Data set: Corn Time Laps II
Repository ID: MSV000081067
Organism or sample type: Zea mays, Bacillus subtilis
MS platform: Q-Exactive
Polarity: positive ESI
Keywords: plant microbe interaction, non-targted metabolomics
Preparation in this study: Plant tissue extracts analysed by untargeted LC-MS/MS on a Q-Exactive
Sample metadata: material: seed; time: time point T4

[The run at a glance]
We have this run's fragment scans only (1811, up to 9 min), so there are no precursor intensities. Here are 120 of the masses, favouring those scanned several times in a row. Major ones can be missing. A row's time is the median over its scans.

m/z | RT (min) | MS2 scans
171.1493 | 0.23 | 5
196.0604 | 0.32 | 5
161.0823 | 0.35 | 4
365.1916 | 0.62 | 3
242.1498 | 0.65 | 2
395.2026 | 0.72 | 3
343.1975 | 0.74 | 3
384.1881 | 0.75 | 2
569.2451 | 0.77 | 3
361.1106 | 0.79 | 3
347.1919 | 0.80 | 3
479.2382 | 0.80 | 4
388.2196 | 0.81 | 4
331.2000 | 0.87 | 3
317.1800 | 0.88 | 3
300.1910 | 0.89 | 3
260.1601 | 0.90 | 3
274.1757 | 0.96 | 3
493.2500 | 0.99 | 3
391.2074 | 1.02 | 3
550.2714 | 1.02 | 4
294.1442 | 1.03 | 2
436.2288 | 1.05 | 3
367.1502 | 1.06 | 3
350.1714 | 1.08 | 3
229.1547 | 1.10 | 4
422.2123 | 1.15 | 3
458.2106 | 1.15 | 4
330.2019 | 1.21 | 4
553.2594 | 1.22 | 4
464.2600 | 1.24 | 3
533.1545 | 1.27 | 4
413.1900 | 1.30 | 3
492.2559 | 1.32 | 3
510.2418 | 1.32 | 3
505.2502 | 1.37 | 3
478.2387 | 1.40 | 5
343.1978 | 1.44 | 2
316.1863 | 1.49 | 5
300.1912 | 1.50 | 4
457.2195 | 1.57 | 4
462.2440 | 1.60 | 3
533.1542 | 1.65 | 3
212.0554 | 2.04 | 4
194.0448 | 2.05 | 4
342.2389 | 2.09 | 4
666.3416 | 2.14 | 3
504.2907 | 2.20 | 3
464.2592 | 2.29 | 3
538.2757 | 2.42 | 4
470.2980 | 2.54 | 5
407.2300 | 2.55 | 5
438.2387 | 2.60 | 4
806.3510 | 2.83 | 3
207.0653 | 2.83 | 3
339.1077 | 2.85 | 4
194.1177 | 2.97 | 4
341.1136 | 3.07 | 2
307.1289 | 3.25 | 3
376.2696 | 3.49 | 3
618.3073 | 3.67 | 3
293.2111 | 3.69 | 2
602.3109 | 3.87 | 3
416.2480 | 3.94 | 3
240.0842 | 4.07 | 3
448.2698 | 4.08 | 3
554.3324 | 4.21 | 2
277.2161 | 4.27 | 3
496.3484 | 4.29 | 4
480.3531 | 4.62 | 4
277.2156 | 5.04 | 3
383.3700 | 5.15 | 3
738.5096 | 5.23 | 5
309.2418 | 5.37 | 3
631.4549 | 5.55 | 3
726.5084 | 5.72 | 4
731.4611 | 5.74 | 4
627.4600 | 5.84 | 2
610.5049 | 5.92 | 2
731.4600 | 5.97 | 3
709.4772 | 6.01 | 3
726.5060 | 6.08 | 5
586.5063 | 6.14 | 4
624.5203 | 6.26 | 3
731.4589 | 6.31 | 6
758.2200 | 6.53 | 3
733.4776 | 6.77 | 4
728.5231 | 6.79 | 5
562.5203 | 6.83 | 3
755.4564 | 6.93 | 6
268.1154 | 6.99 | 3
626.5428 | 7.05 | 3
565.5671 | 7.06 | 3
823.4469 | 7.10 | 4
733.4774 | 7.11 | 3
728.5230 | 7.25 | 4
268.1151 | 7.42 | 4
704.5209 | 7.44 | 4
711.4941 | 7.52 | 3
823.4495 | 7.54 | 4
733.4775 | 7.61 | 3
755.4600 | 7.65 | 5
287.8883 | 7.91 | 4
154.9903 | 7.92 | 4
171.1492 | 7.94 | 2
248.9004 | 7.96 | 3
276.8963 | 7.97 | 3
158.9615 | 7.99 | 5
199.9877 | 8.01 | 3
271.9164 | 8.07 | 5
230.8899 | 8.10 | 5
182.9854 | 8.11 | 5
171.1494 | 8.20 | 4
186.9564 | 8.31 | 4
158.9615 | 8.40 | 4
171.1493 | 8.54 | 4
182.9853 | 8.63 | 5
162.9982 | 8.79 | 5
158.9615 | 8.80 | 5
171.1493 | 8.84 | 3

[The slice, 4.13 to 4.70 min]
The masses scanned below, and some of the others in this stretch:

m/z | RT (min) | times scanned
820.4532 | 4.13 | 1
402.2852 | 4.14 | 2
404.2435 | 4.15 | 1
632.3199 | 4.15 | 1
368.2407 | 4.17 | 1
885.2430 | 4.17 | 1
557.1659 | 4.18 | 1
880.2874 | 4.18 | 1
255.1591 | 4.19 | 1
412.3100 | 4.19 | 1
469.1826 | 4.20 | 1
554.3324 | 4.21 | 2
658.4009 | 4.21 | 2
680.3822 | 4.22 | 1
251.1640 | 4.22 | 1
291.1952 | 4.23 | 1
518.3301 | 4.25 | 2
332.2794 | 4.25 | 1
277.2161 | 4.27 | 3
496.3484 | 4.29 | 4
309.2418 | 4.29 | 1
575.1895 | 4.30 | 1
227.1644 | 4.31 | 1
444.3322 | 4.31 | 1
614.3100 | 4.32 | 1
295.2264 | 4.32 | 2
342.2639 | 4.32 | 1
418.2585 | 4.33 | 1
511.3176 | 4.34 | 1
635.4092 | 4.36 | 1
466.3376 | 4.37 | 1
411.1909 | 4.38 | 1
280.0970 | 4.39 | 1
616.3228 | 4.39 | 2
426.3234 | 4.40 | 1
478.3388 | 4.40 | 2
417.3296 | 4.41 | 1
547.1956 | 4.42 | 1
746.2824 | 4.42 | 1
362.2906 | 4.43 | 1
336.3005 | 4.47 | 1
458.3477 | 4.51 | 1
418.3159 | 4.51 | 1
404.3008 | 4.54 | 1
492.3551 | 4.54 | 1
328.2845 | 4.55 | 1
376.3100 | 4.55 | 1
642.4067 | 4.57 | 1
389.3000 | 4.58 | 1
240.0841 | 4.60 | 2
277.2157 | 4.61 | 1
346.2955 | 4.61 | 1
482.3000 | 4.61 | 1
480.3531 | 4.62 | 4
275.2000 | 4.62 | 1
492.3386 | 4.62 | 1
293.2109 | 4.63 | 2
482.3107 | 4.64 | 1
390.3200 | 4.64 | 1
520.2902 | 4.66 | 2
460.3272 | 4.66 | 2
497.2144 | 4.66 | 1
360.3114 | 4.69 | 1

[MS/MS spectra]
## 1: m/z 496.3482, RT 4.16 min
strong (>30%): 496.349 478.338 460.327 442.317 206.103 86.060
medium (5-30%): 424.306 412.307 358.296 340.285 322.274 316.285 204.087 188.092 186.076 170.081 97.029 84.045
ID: Fragments: 478.338 C24H48NO8+, 460.327 C24H46NO7+, 442.317 C24H44NO6+, 206.103 C8H16NO5+. C24H50NO9+; most likely C24H49NO9 as [M+H]+. No structure assigned. Estimated probability 0.81.

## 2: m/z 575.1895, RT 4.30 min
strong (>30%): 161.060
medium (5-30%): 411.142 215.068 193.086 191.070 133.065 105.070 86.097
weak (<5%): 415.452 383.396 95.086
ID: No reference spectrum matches. No formula scored well. Fragments with one fitting formula: 105.070 C8H9+, 86.097 C5H12N+.

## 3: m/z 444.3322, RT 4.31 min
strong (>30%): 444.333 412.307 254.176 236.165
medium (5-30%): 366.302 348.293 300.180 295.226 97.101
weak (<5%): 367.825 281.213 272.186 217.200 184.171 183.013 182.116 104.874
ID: Peaks explained: 412.307 C23H42NO5+, 366.302 C22H40NO3+, 300.180 C15H26NO5+, 254.176 C14H24NO3+, 236.165 C14H22NO2+, 97.101 C7H13+. C24H46NO6+; most likely C24H45NO6 as [M+H]+. No structure assigned. Estimated probability 0.73.

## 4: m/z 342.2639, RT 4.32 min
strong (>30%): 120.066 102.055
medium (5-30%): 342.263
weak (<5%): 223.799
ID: Fragment formulas: 120.066 C4H10NO3+, 102.055 C4H8NO2+. The ion is C19H36NO4+. Estimated probability 0.93.

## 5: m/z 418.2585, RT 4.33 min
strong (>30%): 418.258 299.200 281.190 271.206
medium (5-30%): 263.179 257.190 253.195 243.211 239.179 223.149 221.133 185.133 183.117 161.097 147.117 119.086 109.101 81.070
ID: Assigned product ions: 299.200 C20H27O2+, 281.190 C20H25O+, 271.206 C19H27O+, 253.195 C19H25+. The ion is C24H36NO5+. Estimated probability 0.93.

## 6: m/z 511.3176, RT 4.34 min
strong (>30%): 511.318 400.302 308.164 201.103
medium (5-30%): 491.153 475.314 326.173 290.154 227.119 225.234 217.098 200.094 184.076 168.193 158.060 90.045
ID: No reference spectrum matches. Formula candidates: C30H43N2O5+ 0.14.

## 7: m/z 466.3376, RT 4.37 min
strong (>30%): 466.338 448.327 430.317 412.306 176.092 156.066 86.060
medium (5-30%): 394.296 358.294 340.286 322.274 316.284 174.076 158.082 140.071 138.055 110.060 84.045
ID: Assigned product ions: 448.327 C23H46NO7+, 430.317 C23H44NO6+, 176.092 C7H14NO4+. C23H48NO8+; most likely C23H47NO8 as [M+H]+. No structure assigned. Estimated probability 0.97.

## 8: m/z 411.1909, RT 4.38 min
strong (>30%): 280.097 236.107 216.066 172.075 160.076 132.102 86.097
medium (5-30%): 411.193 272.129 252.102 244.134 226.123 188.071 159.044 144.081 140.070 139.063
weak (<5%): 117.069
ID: Fragments: 280.097 C17H14NO3+, 236.107 C16H14NO+, 216.066 C12H10NO3+, 160.076 C10H10NO+. C23H27N2O5+; most likely C23H26N2O5 as [M+H]+. No structure assigned. Estimated probability 0.89.

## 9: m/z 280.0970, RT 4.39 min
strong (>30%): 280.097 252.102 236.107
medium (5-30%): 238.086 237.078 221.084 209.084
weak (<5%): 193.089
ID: Best ion formula, uncertain: C17H14NO3+. Estimated probability 0.69.

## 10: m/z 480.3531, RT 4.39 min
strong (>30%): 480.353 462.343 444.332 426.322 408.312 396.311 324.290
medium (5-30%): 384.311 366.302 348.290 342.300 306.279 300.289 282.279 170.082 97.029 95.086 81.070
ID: Assigned ions: 462.343 C24H48NO7+, 444.332 C24H46NO6+, 426.322 C24H44NO5+. The ion is C24H50NO8+. Estimated probability 0.99.

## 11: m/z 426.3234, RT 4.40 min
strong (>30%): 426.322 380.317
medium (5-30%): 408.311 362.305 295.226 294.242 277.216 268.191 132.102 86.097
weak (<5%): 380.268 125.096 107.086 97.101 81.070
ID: Fragment formulas: 408.311 C24H42NO4+, 380.317 C23H42NO3+, 86.097 C5H12N+. The ion is C24H44NO5+. Estimated probability 0.99.

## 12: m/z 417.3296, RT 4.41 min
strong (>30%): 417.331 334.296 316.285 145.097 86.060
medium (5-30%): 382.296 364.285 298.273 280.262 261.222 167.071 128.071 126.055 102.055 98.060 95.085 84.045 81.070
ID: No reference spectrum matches. No formula scored well. Fragments with one fitting formula: 145.097 C6H13N2O2+, 102.055 C4H8NO2+, 86.060 C4H8NO+, 84.045 C4H6NO+, 81.070 C6H9+.

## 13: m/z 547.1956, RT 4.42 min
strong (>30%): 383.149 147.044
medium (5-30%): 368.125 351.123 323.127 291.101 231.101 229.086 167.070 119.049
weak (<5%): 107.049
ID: Fragments: 383.149 C22H23O6+, 351.123 C21H19O5+, 291.101 C19H15O3+, 231.101 C14H15O3+, 147.044 C9H7O2+, 119.049 C8H7O+. C31H31O9+; most likely C31H30O9 as [M+H]+. No structure assigned. Estimated probability 0.74.

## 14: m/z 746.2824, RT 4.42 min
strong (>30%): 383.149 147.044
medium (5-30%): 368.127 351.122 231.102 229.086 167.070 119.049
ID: C40H44NO13+; most likely C40H40O13 as [M+NH4]+. No structure assigned. Estimated probability 0.99.

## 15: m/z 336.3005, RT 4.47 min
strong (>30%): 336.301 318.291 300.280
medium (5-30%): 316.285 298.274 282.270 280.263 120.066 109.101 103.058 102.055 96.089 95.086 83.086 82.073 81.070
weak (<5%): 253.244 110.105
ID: Fragments: 318.291 C20H36N3+, 280.263 C18H34NO+, 109.101 C8H13+, 95.086 C7H11+, 83.086 C6H11+, 81.070 C6H9+. C20H38N3O+; most likely C20H37N3O as [M+H]+. No structure assigned. Estimated probability 0.83.

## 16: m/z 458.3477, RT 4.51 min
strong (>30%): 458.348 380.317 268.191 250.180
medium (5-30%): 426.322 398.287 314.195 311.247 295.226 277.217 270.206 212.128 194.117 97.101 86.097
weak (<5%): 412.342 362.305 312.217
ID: Assigned ions: 380.317 C23H42NO3+, 268.191 C15H26NO3+, 250.180 C15H24NO2+. Best formula C25H47NO6 as [M+H]+; not identified further.

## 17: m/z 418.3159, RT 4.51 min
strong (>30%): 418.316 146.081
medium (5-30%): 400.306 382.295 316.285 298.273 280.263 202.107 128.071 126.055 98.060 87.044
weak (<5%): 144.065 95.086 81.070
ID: Fragments: 400.306 C22H42NO5+, 146.081 C6H12NO3+, 128.071 C6H10NO2+. The ion is C22H44NO6+. Estimated probability 0.97.

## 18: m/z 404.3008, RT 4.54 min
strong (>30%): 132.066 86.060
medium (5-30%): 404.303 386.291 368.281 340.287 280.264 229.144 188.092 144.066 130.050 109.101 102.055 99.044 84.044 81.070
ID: Fragment formulas: 386.291 C21H40NO5+, 368.281 C21H38NO4+, 144.066 C6H10NO3+, 132.066 C5H10NO3+, 130.050 C5H8NO3+, 86.060 C4H8NO+. C21H42NO6+; most likely C21H41NO6 as [M+H]+. No structure assigned. Estimated probability 0.93.

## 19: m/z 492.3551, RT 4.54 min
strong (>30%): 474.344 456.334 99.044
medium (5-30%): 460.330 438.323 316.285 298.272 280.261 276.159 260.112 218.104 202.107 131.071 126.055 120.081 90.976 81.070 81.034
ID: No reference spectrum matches. Formula candidates: C25H50NO8+ 0.78. If right, neutral C25H49NO8, [M+H]+. Under C25H50NO8+: fragments: 474.344 C25H48NO7+, 99.044 C5H7O2+. Neutral losses: H2O to 474.344, 2 H2O to 456.334, 3 H2O to 438.323.

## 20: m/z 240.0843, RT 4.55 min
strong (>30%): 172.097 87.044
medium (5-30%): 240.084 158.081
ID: C9H15NNaO5+; most likely C9H15NO5 as [M+Na]+. No structure assigned. This ion alone may not settle the call. Estimated probability 0.92.

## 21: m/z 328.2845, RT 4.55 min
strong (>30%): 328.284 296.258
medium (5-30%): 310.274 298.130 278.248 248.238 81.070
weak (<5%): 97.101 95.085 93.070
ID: Fragment formulas: 310.274 C19H36NO2+, 296.258 C18H34NO2+. The ion is C19H38NO3+. Estimated probability 1.00.

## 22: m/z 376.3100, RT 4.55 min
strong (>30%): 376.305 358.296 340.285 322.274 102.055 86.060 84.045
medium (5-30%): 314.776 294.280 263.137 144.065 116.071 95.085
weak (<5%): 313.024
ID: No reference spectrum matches. No formula scored well. Fragments with one fitting formula: 144.065 C6H10NO3+, 116.071 C5H10NO2+, 102.055 C4H8NO2+, 86.060 C4H8NO+, 84.045 C4H6NO+. Often a marker: 84.045 (glutamate or glutamine fragment); isomers are possible.

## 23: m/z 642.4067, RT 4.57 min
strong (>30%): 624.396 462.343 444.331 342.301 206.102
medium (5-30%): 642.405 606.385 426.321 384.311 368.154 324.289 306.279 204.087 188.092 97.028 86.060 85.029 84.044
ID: Fragments: 624.396 C30H58NO12+, 606.385 C30H56NO11+, 462.343 C24H48NO7+, 444.331 C24H46NO6+, 342.301 C20H40NO3+, 206.102 C8H16NO5+. C30H60NO13+; most likely C30H59NO13 as [M+H]+. No structure assigned. Estimated probability 0.74.
Structure candidates for C30H59NO13 [M+H]+, most likely first:
CCCCCCCCCCCCCCC(O)C(O)C(N)C(O)C1OC(CO)C(OC2OC(CO)C(O)C(O)C2O)C(O)C1O: 0.14
CCCCCCCCCCCCCCCC(O)C(N)C(O)C1(CO)OC(OC2C(CO)OC(O)C(O)C2O)C(O)C(O)C1O: 0.08
CCCCCCCCCCCCCCC(O)C(O)C(CO)NCC1(O)OCC(O)C(OC2OC(CO)C(O)C(O)C2O)C1O: 0.06
other: 0.72

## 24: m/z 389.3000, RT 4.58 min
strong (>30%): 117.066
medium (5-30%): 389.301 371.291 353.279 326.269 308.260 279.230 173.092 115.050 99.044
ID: Assigned product ions: 371.291 C20H39N2O4+, 353.279 C20H37N2O3+, 326.269 C19H36NO3+, 117.066 C4H9N2O2+, 115.050 C4H7N2O2+, 99.044 C5H7O2+. Best ion formula, uncertain: C20H41N2O5+. Estimated probability 0.51.

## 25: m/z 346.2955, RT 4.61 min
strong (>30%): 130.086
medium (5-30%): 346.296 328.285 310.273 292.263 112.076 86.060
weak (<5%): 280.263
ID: Fragments: 310.273 C19H36NO2+, 130.086 C6H12NO2+, 112.076 C6H10NO+. C19H40NO4+; most likely C19H39NO4 as [M+H]+. No structure assigned. Estimated probability 0.93.

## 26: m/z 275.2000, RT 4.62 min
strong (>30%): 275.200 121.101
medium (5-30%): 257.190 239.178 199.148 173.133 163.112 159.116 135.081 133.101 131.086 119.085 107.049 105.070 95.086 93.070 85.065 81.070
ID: Assigned product ions: 257.190 C18H25O+, 121.101 C9H13+. The ion is C18H27O2+. Estimated probability 1.00.

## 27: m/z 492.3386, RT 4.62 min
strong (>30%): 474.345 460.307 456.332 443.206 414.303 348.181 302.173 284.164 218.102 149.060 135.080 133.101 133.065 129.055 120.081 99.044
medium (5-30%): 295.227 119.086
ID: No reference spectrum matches. No formula scored well. Fragments with one fitting formula: 133.101 C10H13+, 120.081 C8H10N+, 119.086 C9H11+. Often a marker: 120.081 (phenylalanine immonium); isomers are possible.

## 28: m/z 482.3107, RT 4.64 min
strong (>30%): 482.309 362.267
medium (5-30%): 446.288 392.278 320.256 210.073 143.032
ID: Best ion formula, uncertain: C24H45NNaO7+. This ion alone may not settle the call. Estimated probability 0.90.

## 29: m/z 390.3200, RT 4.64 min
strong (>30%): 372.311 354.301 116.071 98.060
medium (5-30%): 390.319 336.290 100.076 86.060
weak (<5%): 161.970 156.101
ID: Fragments: 372.311 C21H42NO4+, 354.301 C21H40NO3+, 336.290 C21H38NO2+, 116.071 C5H10NO2+, 100.076 C5H10NO+, 98.060 C5H8NO+. Best ion formula, uncertain: C21H44NO5+. Estimated probability 0.74.

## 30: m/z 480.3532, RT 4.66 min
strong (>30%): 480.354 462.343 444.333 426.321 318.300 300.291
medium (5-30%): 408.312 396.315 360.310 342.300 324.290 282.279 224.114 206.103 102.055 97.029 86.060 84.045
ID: A weak lead: HexSPB 18:0;O3, C24H49NO8, [M+H]+. Estimated probability 0.58.

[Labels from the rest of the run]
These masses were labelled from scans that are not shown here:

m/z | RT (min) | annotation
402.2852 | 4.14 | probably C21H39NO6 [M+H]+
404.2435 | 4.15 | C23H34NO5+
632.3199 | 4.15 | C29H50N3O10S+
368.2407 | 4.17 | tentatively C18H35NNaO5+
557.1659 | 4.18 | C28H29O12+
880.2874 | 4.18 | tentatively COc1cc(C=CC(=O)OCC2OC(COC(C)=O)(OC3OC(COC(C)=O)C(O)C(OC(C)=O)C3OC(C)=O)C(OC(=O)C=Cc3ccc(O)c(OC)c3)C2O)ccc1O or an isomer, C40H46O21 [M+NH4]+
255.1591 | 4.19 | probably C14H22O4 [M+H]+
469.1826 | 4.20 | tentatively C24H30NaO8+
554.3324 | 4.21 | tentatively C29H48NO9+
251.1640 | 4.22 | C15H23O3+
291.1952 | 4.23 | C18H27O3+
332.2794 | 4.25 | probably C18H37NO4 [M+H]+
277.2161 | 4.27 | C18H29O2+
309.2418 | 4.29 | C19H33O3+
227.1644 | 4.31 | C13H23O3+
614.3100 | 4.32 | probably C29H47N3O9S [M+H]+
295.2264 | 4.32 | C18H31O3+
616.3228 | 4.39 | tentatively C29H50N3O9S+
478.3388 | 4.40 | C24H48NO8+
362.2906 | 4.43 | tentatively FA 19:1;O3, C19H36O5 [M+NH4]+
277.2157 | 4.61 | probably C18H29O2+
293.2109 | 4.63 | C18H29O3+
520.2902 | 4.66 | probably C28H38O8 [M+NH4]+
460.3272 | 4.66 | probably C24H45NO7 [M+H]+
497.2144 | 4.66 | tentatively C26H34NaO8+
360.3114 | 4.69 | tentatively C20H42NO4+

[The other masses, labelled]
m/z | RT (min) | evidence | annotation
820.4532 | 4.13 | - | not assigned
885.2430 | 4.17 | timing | probably [M+Na]+ of the molecule that gives 880.2874 (C40H46O21)
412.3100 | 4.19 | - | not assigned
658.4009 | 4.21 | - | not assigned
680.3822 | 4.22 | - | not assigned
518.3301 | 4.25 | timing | probably [M+Na]+ of the molecule that gives 496.3484 (C24H49NO9)
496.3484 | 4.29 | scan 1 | probably C24H49NO9 [M+H]+
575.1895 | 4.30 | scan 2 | not assigned
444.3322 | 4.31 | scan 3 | probably C24H45NO6 [M+H]+
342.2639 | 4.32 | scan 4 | C19H36NO4+
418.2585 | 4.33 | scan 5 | C24H36NO5+
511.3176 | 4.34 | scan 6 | not assigned
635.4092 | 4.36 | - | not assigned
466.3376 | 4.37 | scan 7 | probably C23H47NO8 [M+H]+
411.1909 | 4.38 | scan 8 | probably C23H26N2O5 [M+H]+
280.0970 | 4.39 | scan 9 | tentatively C17H14NO3+
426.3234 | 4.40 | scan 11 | C24H44NO5+
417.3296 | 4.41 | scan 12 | not assigned
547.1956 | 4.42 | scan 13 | probably C31H30O9 [M+H]+
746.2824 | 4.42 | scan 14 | probably C40H40O13 [M+NH4]+
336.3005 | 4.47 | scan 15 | probably C20H37N3O [M+H]+
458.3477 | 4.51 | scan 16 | probably C25H47NO6 [M+H]+
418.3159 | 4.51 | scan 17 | C22H44NO6+
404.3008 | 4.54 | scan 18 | probably C21H41NO6 [M+H]+
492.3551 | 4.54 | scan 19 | not assigned
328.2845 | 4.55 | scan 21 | C19H38NO3+
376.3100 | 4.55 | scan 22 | not assigned
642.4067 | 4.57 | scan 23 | probably C30H59NO13 [M+H]+
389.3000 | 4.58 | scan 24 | tentatively C20H41N2O5+
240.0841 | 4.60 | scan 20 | probably C9H15NO5 [M+Na]+
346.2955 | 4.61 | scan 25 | probably C19H39NO4 [M+H]+
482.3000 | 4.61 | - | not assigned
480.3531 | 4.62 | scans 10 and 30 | tentatively HexSPB 18:0;O3, C24H49NO8 [M+H]+
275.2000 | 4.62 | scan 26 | C18H27O2+
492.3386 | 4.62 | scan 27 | not assigned
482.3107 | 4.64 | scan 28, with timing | probably [M+Na]+ of the molecule that gives 460.3272 (C24H45NO7)
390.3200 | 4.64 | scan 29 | tentatively C21H44NO5+

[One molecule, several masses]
- At 4.18 min, 2 masses probably come from one molecule, tentatively COc1cc(C=CC(=O)OCC2OC(COC(C)=O)(OC3OC(COC(C)=O)C(O)C(OC(C)=O)C3OC(C)=O)C(OC(=O)C=Cc3ccc(O)c(OC)c3)C2O)ccc1O or an isomer (C40H46O21): 880.2874 [M+NH4]+ and 885.2430 [M+Na]+.
- At 4.29 min, 2 masses probably come from one molecule, C24H49NO9: 496.3484 [M+H]+ and 518.3301 [M+Na]+.
- At 4.66 min, 2 masses probably come from one molecule, C24H45NO7: 460.3272 [M+H]+ and 482.3107 [M+Na]+.